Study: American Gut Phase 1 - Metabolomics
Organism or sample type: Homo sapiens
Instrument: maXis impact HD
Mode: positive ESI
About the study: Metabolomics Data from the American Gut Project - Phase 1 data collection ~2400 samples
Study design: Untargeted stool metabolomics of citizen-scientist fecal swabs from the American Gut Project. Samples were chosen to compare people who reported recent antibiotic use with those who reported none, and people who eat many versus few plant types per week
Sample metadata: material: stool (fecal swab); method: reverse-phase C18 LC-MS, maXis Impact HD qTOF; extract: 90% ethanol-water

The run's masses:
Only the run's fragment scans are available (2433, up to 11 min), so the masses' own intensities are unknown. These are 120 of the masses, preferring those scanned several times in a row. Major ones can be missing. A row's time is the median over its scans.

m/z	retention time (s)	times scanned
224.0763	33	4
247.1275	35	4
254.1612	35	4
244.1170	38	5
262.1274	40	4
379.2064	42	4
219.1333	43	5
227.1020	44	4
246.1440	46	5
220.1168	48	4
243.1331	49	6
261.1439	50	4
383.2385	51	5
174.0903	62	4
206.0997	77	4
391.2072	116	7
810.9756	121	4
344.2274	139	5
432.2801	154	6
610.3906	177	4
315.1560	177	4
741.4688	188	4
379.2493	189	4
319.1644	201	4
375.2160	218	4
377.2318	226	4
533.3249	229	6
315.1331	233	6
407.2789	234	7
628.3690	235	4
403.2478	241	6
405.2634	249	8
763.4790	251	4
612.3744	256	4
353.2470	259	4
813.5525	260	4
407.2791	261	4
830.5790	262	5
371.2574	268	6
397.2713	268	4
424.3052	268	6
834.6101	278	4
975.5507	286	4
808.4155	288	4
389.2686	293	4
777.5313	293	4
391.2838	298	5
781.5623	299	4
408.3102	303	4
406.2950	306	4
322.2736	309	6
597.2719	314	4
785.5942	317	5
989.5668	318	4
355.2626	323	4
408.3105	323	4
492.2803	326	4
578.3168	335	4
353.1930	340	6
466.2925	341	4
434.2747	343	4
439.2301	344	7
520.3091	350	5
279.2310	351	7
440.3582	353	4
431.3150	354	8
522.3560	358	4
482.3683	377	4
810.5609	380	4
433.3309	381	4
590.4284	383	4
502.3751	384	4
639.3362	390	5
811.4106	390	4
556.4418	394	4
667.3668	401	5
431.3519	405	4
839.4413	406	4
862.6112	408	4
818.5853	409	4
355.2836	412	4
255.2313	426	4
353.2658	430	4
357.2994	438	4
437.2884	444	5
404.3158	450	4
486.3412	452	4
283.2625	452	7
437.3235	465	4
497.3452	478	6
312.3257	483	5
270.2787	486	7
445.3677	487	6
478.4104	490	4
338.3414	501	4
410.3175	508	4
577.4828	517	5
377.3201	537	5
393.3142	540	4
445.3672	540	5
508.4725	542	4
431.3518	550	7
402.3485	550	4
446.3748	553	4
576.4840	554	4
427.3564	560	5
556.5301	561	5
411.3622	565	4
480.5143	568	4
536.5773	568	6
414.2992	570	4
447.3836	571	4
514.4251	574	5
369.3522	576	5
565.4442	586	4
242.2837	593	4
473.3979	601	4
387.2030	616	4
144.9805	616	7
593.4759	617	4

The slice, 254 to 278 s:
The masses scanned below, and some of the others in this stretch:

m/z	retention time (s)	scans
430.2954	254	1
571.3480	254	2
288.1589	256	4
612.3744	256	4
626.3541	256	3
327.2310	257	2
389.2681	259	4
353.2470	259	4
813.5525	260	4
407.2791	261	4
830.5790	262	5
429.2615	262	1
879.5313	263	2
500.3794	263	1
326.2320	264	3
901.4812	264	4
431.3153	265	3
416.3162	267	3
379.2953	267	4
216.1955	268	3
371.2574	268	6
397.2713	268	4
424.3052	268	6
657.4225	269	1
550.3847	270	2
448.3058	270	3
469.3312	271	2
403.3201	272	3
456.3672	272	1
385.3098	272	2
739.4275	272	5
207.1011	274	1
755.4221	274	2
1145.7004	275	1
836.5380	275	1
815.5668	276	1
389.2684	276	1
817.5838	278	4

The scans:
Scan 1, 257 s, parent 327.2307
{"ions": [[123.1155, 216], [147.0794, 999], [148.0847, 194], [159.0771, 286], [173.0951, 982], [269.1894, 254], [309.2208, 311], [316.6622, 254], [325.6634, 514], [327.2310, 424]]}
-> C22H31O2+; most likely C22H30O2 as [M+H]+. No structure assigned. (p = 0.83).
Structure candidates for C22H30O2 [M+H]+, most likely first:
- COc1ccc2c(c1)CCC1C2CCC2(C)C(O)C3(C)CCC12C3 (19%)
- COc1ccc2c(c1)CCC1C2CCC2(C)C(=O)C(C)(C)CCC12 (12%)
- COc1ccc2c(c1)CCC1C2CCC2(C)C(O)CC3CCCC312 (9%)
- none of these (60%)
Annotated peaks:
- 123.1155 = C9H15+
- 147.0794 = C10H11O+ (loss of C12H20O)
- 173.0951 = C12H13O+ (loss of C10H18O)
- 269.1894 = C19H25O+ (loss of C3H6O)
- 309.2208 = C22H29O+ (loss of H2O)
- 327.2310 = C22H31O2+ precursor

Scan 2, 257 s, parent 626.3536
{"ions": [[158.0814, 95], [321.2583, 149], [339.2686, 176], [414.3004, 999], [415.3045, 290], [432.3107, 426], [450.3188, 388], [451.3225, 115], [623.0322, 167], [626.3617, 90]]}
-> C32H52NO11+; most likely C32H51NO11 as [M+H]+. No structure assigned. (p = 0.93). Class: Steroids and steroid derivatives.
Structure candidates for C32H51NO11 [M+H]+, most likely first:
- Glycochenodeoxycholic acid 3-glucuronide, CC(CCC(=O)NCC(=O)O)C1CCC2C3C(O)CC4CC(OC5OC(C(=O)O)C(O)C(O)C5O)CCC4(C)C3CCC12C (14%)
- CC(CCC(=O)NCC(=O)O)C1CCC2C3CCC4CC(OC5OC(C(=O)O)C(O)C(O)C5O)CCC4(C)C3CC(O)C12C (in silico) (8%)
- none of these (78%)
Annotated peaks:
- 414.3004 = C26H40NO3+
- 432.3107 = C26H42NO4+ (loss of C6H10O7)
- 450.3188 = C26H44NO5+ (loss of C6H8O6)

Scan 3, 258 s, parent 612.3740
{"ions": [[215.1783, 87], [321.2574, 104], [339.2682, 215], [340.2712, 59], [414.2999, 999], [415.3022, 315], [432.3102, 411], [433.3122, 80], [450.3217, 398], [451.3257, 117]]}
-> C32H54NO10+; most likely C32H53NO10 as [M+H]+. No structure assigned. (p = 0.94). Class: Steroids and steroid derivatives.
Structure candidates for C32H53NO10 [M+H]+, most likely first:
- CC(CCC(=O)NCC(=O)O)C1CCC2C3C(O)CC4CC(OC5OC(CO)C(O)C(O)C5O)CCC4(C)C3CCC12C (in silico) (9%)
- CC(CCC(=O)NCC(=O)O)C1CCC2C3CCC4CC(OC5OC(CO)C(O)C(O)C5O)CCC4(C)C3CC(O)C12C (6%)
- CC(CCC(=O)NCC(=O)O)C1CCC2C3C(OC4OC(CO)C(O)C(O)C4O)CC4CC(O)CCC4(C)C3CCC12C (in silico) (3%)
- none of these (82%)
Annotated peaks:
- 215.1783 = C16H23+
- 321.2574 = C24H33+
- 339.2682 = C24H35O+
- 414.2999 = C26H40NO3+ (loss of C6H14O7)
- 432.3102 = C26H42NO4+ (loss of C6H12O6)

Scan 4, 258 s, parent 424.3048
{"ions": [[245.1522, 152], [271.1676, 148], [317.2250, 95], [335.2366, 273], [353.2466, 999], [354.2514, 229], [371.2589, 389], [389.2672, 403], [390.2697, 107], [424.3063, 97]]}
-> [M+NH4]+ of C24H38O5; best candidate, uncertain: 7-Ketodeoxycholic acid, CC(CCC(=O)O)C1CCC2C3C(=O)CC4CC(O)CCC4(C)C3CC(O)C12C. (p = 0.65). Class: Steroids and steroid derivatives.
Structure candidates for C24H38O5 [M+NH4]+, most likely first:
- 7-Ketodeoxycholic acid, CC(CCC(=O)O)C1CCC2C3C(=O)CC4CC(O)CCC4(C)C3CC(O)C12C (65%)
- none of these (35%)
Annotated peaks:
- 335.2366 = C24H31O+
- 353.2466 = C24H33O2+
- 389.2672 = C24H37O4+ (loss of H2O + NH3)
- 424.3063 = C24H42NO5+ precursor

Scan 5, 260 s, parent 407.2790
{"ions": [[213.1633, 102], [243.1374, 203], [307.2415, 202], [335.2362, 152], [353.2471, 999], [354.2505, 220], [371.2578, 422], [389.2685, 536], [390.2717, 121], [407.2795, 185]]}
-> C24H38O5, [M+H]+: 3-alpha-7-beta-12-keto or an isomer (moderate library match). CC(CCC(=O)O)C1CCC2C3C(O)CC4CC(O)CCC4(C)C3CC(=O)C12C.
Annotated peaks:
- 213.1633 = C16H21+ (loss of C8H18O5)
- 307.2415 = C23H31+
- 335.2362 = C24H31O+
- 353.2471 = C24H33O2+ (loss of 3 H2O)
- 371.2578 = C24H35O3+ (loss of 2 H2O)
- 389.2685 = C24H37O4+ (loss of H2O)
- 407.2795 = C24H39O5+ precursor

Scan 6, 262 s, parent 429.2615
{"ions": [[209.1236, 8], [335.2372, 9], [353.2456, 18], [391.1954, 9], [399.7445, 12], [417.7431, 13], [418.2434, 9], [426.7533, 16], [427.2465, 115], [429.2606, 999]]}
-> Comes out with scan 5, and together they fit one molecule, C24H38O5, as [M+H]+ there and [M+Na]+ here. That would make the ion C24H38NaO5+.

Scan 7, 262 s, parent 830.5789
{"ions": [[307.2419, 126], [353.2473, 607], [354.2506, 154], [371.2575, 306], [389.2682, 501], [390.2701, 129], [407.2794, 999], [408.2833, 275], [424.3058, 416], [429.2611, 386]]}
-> Appears at about the same time as scan 5, and the two masses fit one molecule, C24H38O5, as [M+H]+ there and [2M+NH4]+ here. So this ion is probably C48H80NO10+.
Annotated peaks:
- 307.2419 = C23H31+
- 353.2473 = C24H33O2+
- 424.3058 = C24H42NO5+
- 429.2611 = C26H37O5+

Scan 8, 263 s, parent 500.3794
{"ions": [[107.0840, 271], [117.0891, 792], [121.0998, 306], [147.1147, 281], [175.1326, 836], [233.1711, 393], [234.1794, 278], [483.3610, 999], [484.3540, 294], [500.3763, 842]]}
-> Ion formula probably C24H54NO9+. Some main peaks are unassigned, so the spectrum may be mixed.

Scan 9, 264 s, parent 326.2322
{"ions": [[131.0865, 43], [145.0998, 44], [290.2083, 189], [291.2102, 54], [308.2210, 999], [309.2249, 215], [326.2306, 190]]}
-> Ion formula C18H32NO4+; adduct and structure open. (p = 0.99).
Annotated peaks:
- 145.0998 = C11H13+
- 290.2083 = C18H28NO2+ (loss of 2 H2O)
- 308.2210 = C18H30NO3+ (loss of H2O)
- 326.2306 = C18H32NO4+ precursor

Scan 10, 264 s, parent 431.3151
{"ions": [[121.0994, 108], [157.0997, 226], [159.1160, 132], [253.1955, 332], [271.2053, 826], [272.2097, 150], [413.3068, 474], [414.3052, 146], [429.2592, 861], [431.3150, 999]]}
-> Ion formula C27H43O4+; adduct and structure open. Possibly formed in the source.

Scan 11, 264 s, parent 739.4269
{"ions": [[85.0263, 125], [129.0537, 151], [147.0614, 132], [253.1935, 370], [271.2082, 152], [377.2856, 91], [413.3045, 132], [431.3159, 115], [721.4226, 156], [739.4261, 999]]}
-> Ion formula probably C39H63O13+. (p = 0.84).
Structure candidates for C39H62O13 [M+H]+, most likely first:
- CC1OC(OC2C(OC3CCC4(C)C(=CCC5C4CCC4(C)C5CC5OC6(CCC(C)(CO)O6)C(C)C54)C3)OC(CO)C(O)C2O)C(O)C(O)C1O (4%)
- CC1OC(OC2C(OC3CCC4(C)C(=CCC5C4CCC4(C)C5CC5OC6(CCC(CO)CO6)C(C)C54)C3)OC(CO)C(O)C2O)C(O)C(O)C1O (4%)
- CC(C)=CC1C(O)OC2CC3C4CC=C5CC(OC6OC(CO)C(O)C(O)C6OC6OC(C)C(O)C(O)C6O)CCC5(C)C4CCC3(CO)C2C1C (4%)
- none of these (88%)
Annotated peaks:
- 129.0537 = C6H9O3+
- 253.1935 = C19H25+
- 377.2856 = C20H41O6+
- 413.3045 = C27H41O3+
- 739.4261 = C39H63O13+ precursor

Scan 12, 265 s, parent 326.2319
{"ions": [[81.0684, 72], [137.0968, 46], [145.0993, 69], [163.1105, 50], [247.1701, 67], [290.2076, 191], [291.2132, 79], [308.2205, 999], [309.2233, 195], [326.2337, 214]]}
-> Ion formula probably C18H32NO4+. A better scan would help confirm this. (p = 0.78).
Annotated peaks:
- 81.0684 = C6H9+
- 145.0993 = C11H13+
- 163.1105 = C11H15O+ (loss of C7H17NO3)
- 290.2076 = C18H28NO2+ (loss of 2 H2O)
- 308.2205 = C18H30NO3+ (loss of H2O)
- 326.2337 = C18H32NO4+ precursor

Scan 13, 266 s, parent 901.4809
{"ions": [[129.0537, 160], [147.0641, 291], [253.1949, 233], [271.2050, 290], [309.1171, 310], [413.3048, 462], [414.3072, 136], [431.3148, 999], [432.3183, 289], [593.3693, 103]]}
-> Tentatively CC1OC(OC2C(OC3CCC4(C)C(=CCC5C4CCC4(C)C5CC5OC6(CCC(CO)CO6)C(C)C54)C3)OC(CO)C(O)C2OC2OC(CO)C(O)C(O)C2O)C(O)C(O)C1O or a related isomer (C45H72O18, [M+H]+). (p = 0.52). Class: Steroids and steroid derivatives.
Annotated peaks:
- 129.0537 = C6H9O3+
- 147.0641 = C6H11O4+
- 253.1949 = C19H25+
- 271.2050 = C19H27O+
- 309.1171 = C12H21O9+
- 413.3048 = C27H41O3+
- 431.3148 = C27H43O4+

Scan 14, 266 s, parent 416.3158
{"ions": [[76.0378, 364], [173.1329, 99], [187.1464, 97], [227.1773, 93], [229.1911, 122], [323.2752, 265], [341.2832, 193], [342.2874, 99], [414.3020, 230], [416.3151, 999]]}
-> [M+H-H2O]+ of C26H43NO4: Glycolithocholic acid, CC(CCC(=O)NCC(=O)O)C1CCC2C3CCC4CC(O)CCC4(C)C3CCC12C, or an isomer much like it. (p = 0.93). Class: Steroids and steroid derivatives.
Structure candidates for C26H43NO4 [M+H-H2O]+, most likely first:
- Glycolithocholic acid, CC(CCC(=O)NCC(=O)O)C1CCC2C3CCC4CC(O)CCC4(C)C3CCC12C (46%)
- none of these (54%)
Annotated peaks:
- 76.0378 = C2H6NO2+
- 187.1464 = C14H19+
- 227.1773 = C17H23+ (loss of C9H19NO3)
- 341.2832 = C24H37O+ (loss of C2H5NO2)
- 342.2874 = C24H38O+•
- 416.3151 = C26H42NO3+ precursor

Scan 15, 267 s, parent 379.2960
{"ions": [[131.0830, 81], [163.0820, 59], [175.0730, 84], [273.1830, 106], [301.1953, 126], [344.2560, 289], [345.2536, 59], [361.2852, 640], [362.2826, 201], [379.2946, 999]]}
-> Ion formula probably C22H39N2O3+.

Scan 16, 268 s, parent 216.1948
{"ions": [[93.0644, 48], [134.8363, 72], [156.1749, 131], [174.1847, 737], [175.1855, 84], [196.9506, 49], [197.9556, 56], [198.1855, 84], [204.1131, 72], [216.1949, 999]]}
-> C12H26NO2+; most likely C12H25NO2 as [M+H]+. No structure assigned. A better scan would help confirm this. (p = 0.91).
Structure candidates for C12H25NO2 [M+H]+, most likely first:
- CC(=O)NCCCCCCCCCCO (in silico) (13%)
- CCCCCCCCN(CCO)C(C)=O (in silico) (4%)
- none of these (83%)
Annotated peaks:
- 174.1847 = C10H24NO+ (loss of C2H2O)
- 216.1949 = C12H26NO2+ precursor

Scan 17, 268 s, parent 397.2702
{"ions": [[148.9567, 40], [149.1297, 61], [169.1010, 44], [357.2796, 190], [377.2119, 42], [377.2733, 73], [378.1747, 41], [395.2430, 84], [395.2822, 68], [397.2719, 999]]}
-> Ion formula C24H38NaO3+; adduct and structure open. Another ion of the same compound would help confirm this.

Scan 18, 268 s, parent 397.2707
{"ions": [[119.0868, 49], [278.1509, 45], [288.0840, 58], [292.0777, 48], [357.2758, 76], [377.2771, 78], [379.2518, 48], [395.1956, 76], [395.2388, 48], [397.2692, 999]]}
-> Ion formula probably C24H38NaO3+. A better scan would help confirm this.

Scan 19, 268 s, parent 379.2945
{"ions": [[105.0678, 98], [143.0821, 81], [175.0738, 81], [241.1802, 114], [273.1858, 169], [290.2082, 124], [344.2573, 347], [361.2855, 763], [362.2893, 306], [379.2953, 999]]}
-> Ion formula probably C22H39N2O3+. A better scan would help confirm this.

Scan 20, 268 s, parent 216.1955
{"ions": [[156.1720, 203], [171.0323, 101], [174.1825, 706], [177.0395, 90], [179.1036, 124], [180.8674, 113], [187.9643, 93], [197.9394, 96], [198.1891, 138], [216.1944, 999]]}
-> Ion formula probably C12H26NO2+. Some main peaks are unassigned, so the spectrum may be mixed.

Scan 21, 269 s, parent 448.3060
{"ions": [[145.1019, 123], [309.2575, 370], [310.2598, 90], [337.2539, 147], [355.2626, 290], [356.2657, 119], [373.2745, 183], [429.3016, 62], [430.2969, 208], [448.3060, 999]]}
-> Ion formula C26H42NO5+; adduct and structure open. A better scan would help confirm this.

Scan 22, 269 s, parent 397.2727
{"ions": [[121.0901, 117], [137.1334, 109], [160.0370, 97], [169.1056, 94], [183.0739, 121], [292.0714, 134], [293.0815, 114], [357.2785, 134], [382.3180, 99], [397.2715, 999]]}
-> Ion formula probably C26H37O3+.

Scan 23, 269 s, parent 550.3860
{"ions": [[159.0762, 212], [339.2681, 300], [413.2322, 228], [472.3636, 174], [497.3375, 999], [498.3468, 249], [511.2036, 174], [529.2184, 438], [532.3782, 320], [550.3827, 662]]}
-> Tentatively Citrulline-DCA, CC(CCC(=O)NC(CCCNC(N)=O)C(=O)O)C1CCC2C3CCC4CC(O)CCC4(C)C3CC(O)C12C or a related isomer (C30H51N3O6, [M+H]+). (p = 0.58). Class: Steroids and steroid derivatives.
Structure candidates for C30H51N3O6 [M+H]+, most likely first:
- Citrulline-DCA, CC(CCC(=O)NC(CCCNC(N)=O)C(=O)O)C1CCC2C3CCC4CC(O)CCC4(C)C3CC(O)C12C (32%)
- Citrulline-UDCA, CC(CCC(=O)NC(CCCNC(N)=O)C(=O)O)C1CCC2C3C(O)CC4CC(O)CCC4(C)C3CCC12C (6%)
- none of these (62%)
Annotated peaks:
- 159.0762 = C6H11N2O3+
- 339.2681 = C24H35O+
- 472.3636 = C29H48N2O3+•
- 497.3375 = C30H45N2O4+ (loss of 2 H2O + NH3)
- 498.3468 = C26H48N3O6+ (loss of C4H4)
- 550.3827 = C30H52N3O6+ precursor

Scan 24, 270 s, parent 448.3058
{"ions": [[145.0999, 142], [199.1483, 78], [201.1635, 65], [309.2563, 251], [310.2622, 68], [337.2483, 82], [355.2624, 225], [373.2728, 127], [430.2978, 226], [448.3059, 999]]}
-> C26H42NO5+; most likely C26H41NO5 as [M+H]+. No structure assigned. (p = 0.94). Class: Steroids and steroid derivatives.
Structure candidates for C26H41NO5 [M+H]+, most likely first:
- CC(CCC(=O)NCC(=O)O)C1CCC2C3CCC4CC(O)CCC4(C)C3CC(=O)C12C (in silico) (15%)
- 7-oxo-glycolithocholate, CC(CCC(=O)NCC(=O)O)C1CCC2C3C(=O)CC4CC(O)CCC4(C)C3CCC12C (3%)
- none of these (82%)
Annotated peaks:
- 145.0999 = C11H13+
- 201.1635 = C15H21+
- 309.2563 = C23H33+ (loss of C3H9NO5)
- 337.2483 = C24H33O+
- 355.2624 = C24H35O2+ (loss of C2H7NO3)
- 373.2728 = C24H37O3+ (loss of C2H5NO2)
- 448.3059 = C26H42NO5+ precursor

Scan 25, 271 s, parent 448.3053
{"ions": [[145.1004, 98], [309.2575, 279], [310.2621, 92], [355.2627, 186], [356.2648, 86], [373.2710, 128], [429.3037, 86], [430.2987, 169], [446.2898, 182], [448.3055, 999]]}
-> Ion formula C26H42NO5+; adduct and structure open. (p = 1.00). Class: Steroids and steroid derivatives.
Annotated peaks:
- 145.1004 = C11H13+
- 309.2575 = C23H33+ (loss of C3H9NO5)
- 355.2627 = C24H35O2+ (loss of C2H7NO3)
- 373.2710 = C24H37O3+ (loss of C2H5NO2)
- 448.3055 = C26H42NO5+ precursor

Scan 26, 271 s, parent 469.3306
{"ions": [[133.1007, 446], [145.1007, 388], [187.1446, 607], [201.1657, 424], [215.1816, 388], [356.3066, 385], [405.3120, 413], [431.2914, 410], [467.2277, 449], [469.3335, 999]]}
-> Neutral losses: CH2O2 + H2O to 405.3120. Fragments with one fitting formula: 145.1007 C11H13+, 133.1007 C10H13+. No formula scored well. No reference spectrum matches.

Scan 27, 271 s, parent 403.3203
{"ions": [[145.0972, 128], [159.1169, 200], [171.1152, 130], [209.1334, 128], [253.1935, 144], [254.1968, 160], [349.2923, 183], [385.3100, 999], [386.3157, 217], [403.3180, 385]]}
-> Ion formula C26H43O3+; adduct and structure open.

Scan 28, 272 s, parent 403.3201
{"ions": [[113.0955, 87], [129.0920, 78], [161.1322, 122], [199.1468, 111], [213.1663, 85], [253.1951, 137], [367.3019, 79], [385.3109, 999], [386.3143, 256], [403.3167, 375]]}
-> Ion formula C26H43O3+; adduct and structure open. A better scan would help confirm this.

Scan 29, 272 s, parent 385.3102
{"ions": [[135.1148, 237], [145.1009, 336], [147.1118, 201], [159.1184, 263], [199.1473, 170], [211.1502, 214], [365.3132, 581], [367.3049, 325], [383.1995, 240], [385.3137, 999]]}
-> Fragments with one fitting formula: 145.1009 C11H13+. No formula scored well. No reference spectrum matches.

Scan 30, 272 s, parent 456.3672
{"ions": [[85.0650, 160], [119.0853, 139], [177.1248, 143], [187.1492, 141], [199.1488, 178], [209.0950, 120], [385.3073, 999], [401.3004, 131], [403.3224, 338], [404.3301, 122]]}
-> Ion formula C26H50NO5+; adduct and structure open. (p = 0.95). Class: Steroids and steroid derivatives.
Structure candidates for C26H46O5 [M+NH4]+, most likely first:
- CC(O)C(O)CCC(C)C1CCC2C3C(O)CC4CC(O)CCC4(C)C3CC(O)C12C (31%)
- CC(CCC(O)CCO)C1CCC2C3C(O)CC4CC(O)CCC4(C)C3CC(O)C12C (8%)
- none of these (61%)
Annotated peaks:
- 85.0650 = C5H9O+
- 119.0853 = C9H11+
- 177.1248 = C12H17O+
- 385.3073 = C26H41O2+

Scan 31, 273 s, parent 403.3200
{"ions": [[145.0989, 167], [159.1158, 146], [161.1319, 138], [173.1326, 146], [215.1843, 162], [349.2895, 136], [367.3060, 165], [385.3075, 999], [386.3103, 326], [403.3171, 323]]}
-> Ion formula C26H43O3+; adduct and structure open. (p = 0.98).
Annotated peaks:
- 159.1158 = C12H15+
- 161.1319 = C12H17+
- 173.1326 = C13H17+
- 385.3075 = C26H41O2+ (loss of H2O)
- 403.3171 = C26H43O3+ precursor

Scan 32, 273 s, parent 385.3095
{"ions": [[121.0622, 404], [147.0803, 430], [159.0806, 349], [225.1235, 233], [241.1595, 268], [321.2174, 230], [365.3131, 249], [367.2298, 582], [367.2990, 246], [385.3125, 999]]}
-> Neutral losses: H2O to 367.2990. No formula scored well. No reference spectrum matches.

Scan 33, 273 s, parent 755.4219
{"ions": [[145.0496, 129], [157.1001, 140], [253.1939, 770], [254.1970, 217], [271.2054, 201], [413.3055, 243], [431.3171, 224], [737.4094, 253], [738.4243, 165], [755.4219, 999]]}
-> C39H63O14+; most likely C39H62O14 as [M+H]+. No structure assigned. (p = 0.79). Class: Steroids and steroid derivatives.
Annotated peaks:
- 145.0496 = C6H9O4+
- 157.1001 = C12H13+
- 253.1939 = C19H25+
- 271.2054 = C19H27O+
- 737.4094 = C39H61O13+ (loss of H2O)
- 755.4219 = C39H63O14+ precursor

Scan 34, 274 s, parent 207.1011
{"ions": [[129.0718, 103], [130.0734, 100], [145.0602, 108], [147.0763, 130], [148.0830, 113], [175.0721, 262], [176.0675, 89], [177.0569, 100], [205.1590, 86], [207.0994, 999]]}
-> Ion formula C12H15O3+; adduct and structure open.

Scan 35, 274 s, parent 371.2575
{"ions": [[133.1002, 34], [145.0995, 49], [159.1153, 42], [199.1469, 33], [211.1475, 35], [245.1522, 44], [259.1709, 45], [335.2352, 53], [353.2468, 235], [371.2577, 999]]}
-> This mass peaks at the same time as that of scan 4, and together they fit one molecule, C24H38O5, as [M+NH4]+ there and [M+H-2H2O]+ here. So this ion is probably C24H35O3+.
Annotated peaks:
- 133.1002 = C10H13+
- 145.0995 = C11H13+
- 159.1153 = C12H15+
- 199.1469 = C15H19+ (loss of C9H16O3)
- 211.1475 = C16H19+ (loss of C8H16O3)
- 245.1522 = C16H21O2+ (loss of C8H14O)
- 335.2352 = C24H31O+ (loss of 2 H2O)
- 353.2468 = C24H33O2+ (loss of H2O)
- 371.2577 = C24H35O3+ precursor

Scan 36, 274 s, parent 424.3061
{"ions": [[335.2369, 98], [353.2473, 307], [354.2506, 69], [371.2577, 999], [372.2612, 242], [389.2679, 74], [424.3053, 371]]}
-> [M+NH4]+ of C24H38O5; probably 3-Dehydrocholic acid, CC(CCC(=O)O)C1CCC2C3C(O)CC4CC(=O)CCC4(C)C3CC(O)C12C or a near isomer. (p = 0.86). Class: Steroids and steroid derivatives.
Structure candidates for C24H38O5 [M+NH4]+, most likely first:
- 3-Dehydrocholic acid, CC(CCC(=O)O)C1CCC2C3C(O)CC4CC(=O)CCC4(C)C3CC(O)C12C (39%)
- none of these (61%)
Annotated peaks:
- 335.2369 = C24H31O+
- 353.2473 = C24H33O2+
- 371.2577 = C24H35O3+ (loss of 2 H2O + NH3)
- 389.2679 = C24H37O4+ (loss of H2O + NH3)
- 424.3053 = C24H42NO5+ precursor

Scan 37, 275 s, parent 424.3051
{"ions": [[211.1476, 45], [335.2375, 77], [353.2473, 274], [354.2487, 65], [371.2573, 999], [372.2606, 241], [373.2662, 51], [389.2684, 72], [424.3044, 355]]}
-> [M+NH4]+ of C24H38O5; probably 3-Dehydrocholic acid, CC(CCC(=O)O)C1CCC2C3C(O)CC4CC(=O)CCC4(C)C3CC(O)C12C or a near isomer. (p = 0.87). Class: Steroids and steroid derivatives.
Structure candidates for C24H38O5 [M+NH4]+, most likely first:
- 3-Dehydrocholic acid, CC(CCC(=O)O)C1CCC2C3C(O)CC4CC(=O)CCC4(C)C3CC(O)C12C (39%)
- none of these (61%)
Annotated peaks:
- 211.1476 = C16H19+
- 353.2473 = C24H33O2+
- 371.2573 = C24H35O3+ (loss of 2 H2O + NH3)
- 389.2684 = C24H37O4+ (loss of H2O + NH3)
- 424.3044 = C24H42NO5+ precursor

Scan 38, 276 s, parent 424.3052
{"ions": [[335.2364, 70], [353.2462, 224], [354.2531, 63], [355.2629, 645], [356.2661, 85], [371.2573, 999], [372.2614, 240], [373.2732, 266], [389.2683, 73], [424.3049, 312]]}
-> Tentatively 3-alpha-7-beta-12-keto, CC(CCC(=O)O)C1CCC2C3C(O)CC4CC(O)CCC4(C)C3CC(=O)C12C or a related isomer (C24H38O5, [M+NH4]+). (p = 0.63). Class: Steroids and steroid derivatives.
Structure candidates for C24H38O5 [M+NH4]+, most likely first:
- 3-alpha-7-beta-12-keto, CC(CCC(=O)O)C1CCC2C3C(O)CC4CC(O)CCC4(C)C3CC(=O)C12C (41%)
- 6alpha,7alpha-Dihydroxy-3-oxo-5beta-cholan-24-oic Acid, CC(CCC(=O)O)C1CCC2C3C(O)C(O)C4CC(=O)CCC4(C)C3CCC12C (11%)
- 6beta,12alpha-Dihydroxy-3-oxo-5beta-cholan-24-oic Acid, CC(CCC(=O)O)C1CCC2C3CC(O)C4CC(=O)CCC4(C)C3CC(O)C12C (5%)
- CC(CCC(=O)O)C1CCC2C3CCC4CC(O)CC(=O)C4(C)C3CC(O)C12C (4%)
- CC(CCC(=O)O)C1CCC2C3OC(=O)CC4CC(O)CCC4(C)C3CCC12C (3%)
- none of these (36%)
Annotated peaks:
- 335.2364 = C24H31O+
- 353.2462 = C24H33O2+
- 371.2573 = C24H35O3+ (loss of 2 H2O + NH3)
- 389.2683 = C24H37O4+ (loss of H2O + NH3)
- 424.3049 = C24H42NO5+ precursor

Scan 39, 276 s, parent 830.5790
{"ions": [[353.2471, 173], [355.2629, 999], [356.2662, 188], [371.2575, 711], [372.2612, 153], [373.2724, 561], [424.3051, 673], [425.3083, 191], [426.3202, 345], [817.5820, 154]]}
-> This mass peaks at the same time as that of scan 5, and together they fit one molecule, C24H38O5, as [M+H]+ there and [2M+NH4]+ here. So this ion is probably C48H80NO10+.
Annotated peaks:
- 353.2471 = C24H33O2+
- 355.2629 = C24H35O2+
- 373.2724 = C24H37O3+
- 424.3051 = C24H42NO5+
- 426.3202 = C24H44NO5+

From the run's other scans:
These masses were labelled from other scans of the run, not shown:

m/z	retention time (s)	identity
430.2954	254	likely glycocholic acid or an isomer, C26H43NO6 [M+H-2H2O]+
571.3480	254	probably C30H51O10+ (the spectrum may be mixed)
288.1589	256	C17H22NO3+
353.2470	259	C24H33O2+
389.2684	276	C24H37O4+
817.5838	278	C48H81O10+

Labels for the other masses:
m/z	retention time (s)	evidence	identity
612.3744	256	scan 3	probably C32H53NO10 [M+H]+
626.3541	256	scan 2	probably C32H51NO11 [M+H]+
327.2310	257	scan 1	probably C22H30O2 [M+H]+
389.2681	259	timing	probably [M+H-H2O]+ of the molecule that gives 407.2791 (tentatively 3-alpha-7-beta-12-keto or an isomer)
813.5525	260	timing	probably [2M+H]+ of the molecule that gives 407.2791 (tentatively 3-alpha-7-beta-12-keto or an isomer)
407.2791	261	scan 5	tentatively 3-alpha-7-beta-12-keto or an isomer, C24H38O5 [M+H]+
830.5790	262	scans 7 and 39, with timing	probably [2M+NH4]+ of the molecule that gives 407.2791 (tentatively 3-alpha-7-beta-12-keto or an isomer)
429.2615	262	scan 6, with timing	probably [M+Na]+ of the molecule that gives 407.2791 (tentatively 3-alpha-7-beta-12-keto or an isomer)
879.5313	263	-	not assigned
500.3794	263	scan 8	tentatively C24H54NO9+ (the spectrum may be mixed)
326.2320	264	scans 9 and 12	C18H32NO4+
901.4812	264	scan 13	tentatively CC1OC(OC2C(OC3CCC4(C)C(=CCC5C4CCC4(C)C5CC5OC6(CCC(CO)CO6)C(C)C54)C3)OC(CO)C(O)C2OC2OC(CO)C(O)C(O)C2O)C(O)C(O)C1O or an isomer, C45H72O18 [M+H]+
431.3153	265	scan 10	probably C27H43O4+
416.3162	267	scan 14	Glycolithocholic acid or an isomer, C26H43NO4 [M+H-H2O]+
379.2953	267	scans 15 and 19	tentatively C22H39N2O3+
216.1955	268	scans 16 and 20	probably C12H25NO2 [M+H]+
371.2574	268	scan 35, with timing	probably [M+H-2H2O]+ of the molecule that gives 424.3052 (likely 3-Dehydrocholic acid or an isomer)
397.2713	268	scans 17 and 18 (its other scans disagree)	probably C24H38NaO3+
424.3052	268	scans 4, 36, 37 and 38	likely 3-Dehydrocholic acid or an isomer, C24H38O5 [M+NH4]+
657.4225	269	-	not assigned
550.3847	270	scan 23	tentatively Citrulline-DCA or an isomer, C30H51N3O6 [M+H]+
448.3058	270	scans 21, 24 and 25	probably C26H41NO5 [M+H]+
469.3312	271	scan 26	not assigned
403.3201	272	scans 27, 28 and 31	probably C26H43O3+
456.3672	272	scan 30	C26H50NO5+
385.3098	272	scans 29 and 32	not assigned
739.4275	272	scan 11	tentatively C39H63O13+
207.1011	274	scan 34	probably C12H15O3+
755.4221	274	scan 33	probably C39H62O14 [M+H]+
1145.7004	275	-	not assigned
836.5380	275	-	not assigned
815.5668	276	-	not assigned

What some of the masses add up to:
- At 261 s, 5 masses probably come from one molecule, tentatively 3-alpha-7-beta-12-keto or an isomer (C24H38O5): 407.2791 [M+H]+, 429.2615 [M+Na]+, 389.2681 [M+H-H2O]+, 813.5525 [2M+H]+ and 830.5790 [2M+NH4]+.
- At 268 s, 2 masses probably come from one molecule, likely 3-Dehydrocholic acid or an isomer (C24H38O5): 424.3052 [M+NH4]+ and 371.2574 [M+H-2H2O]+.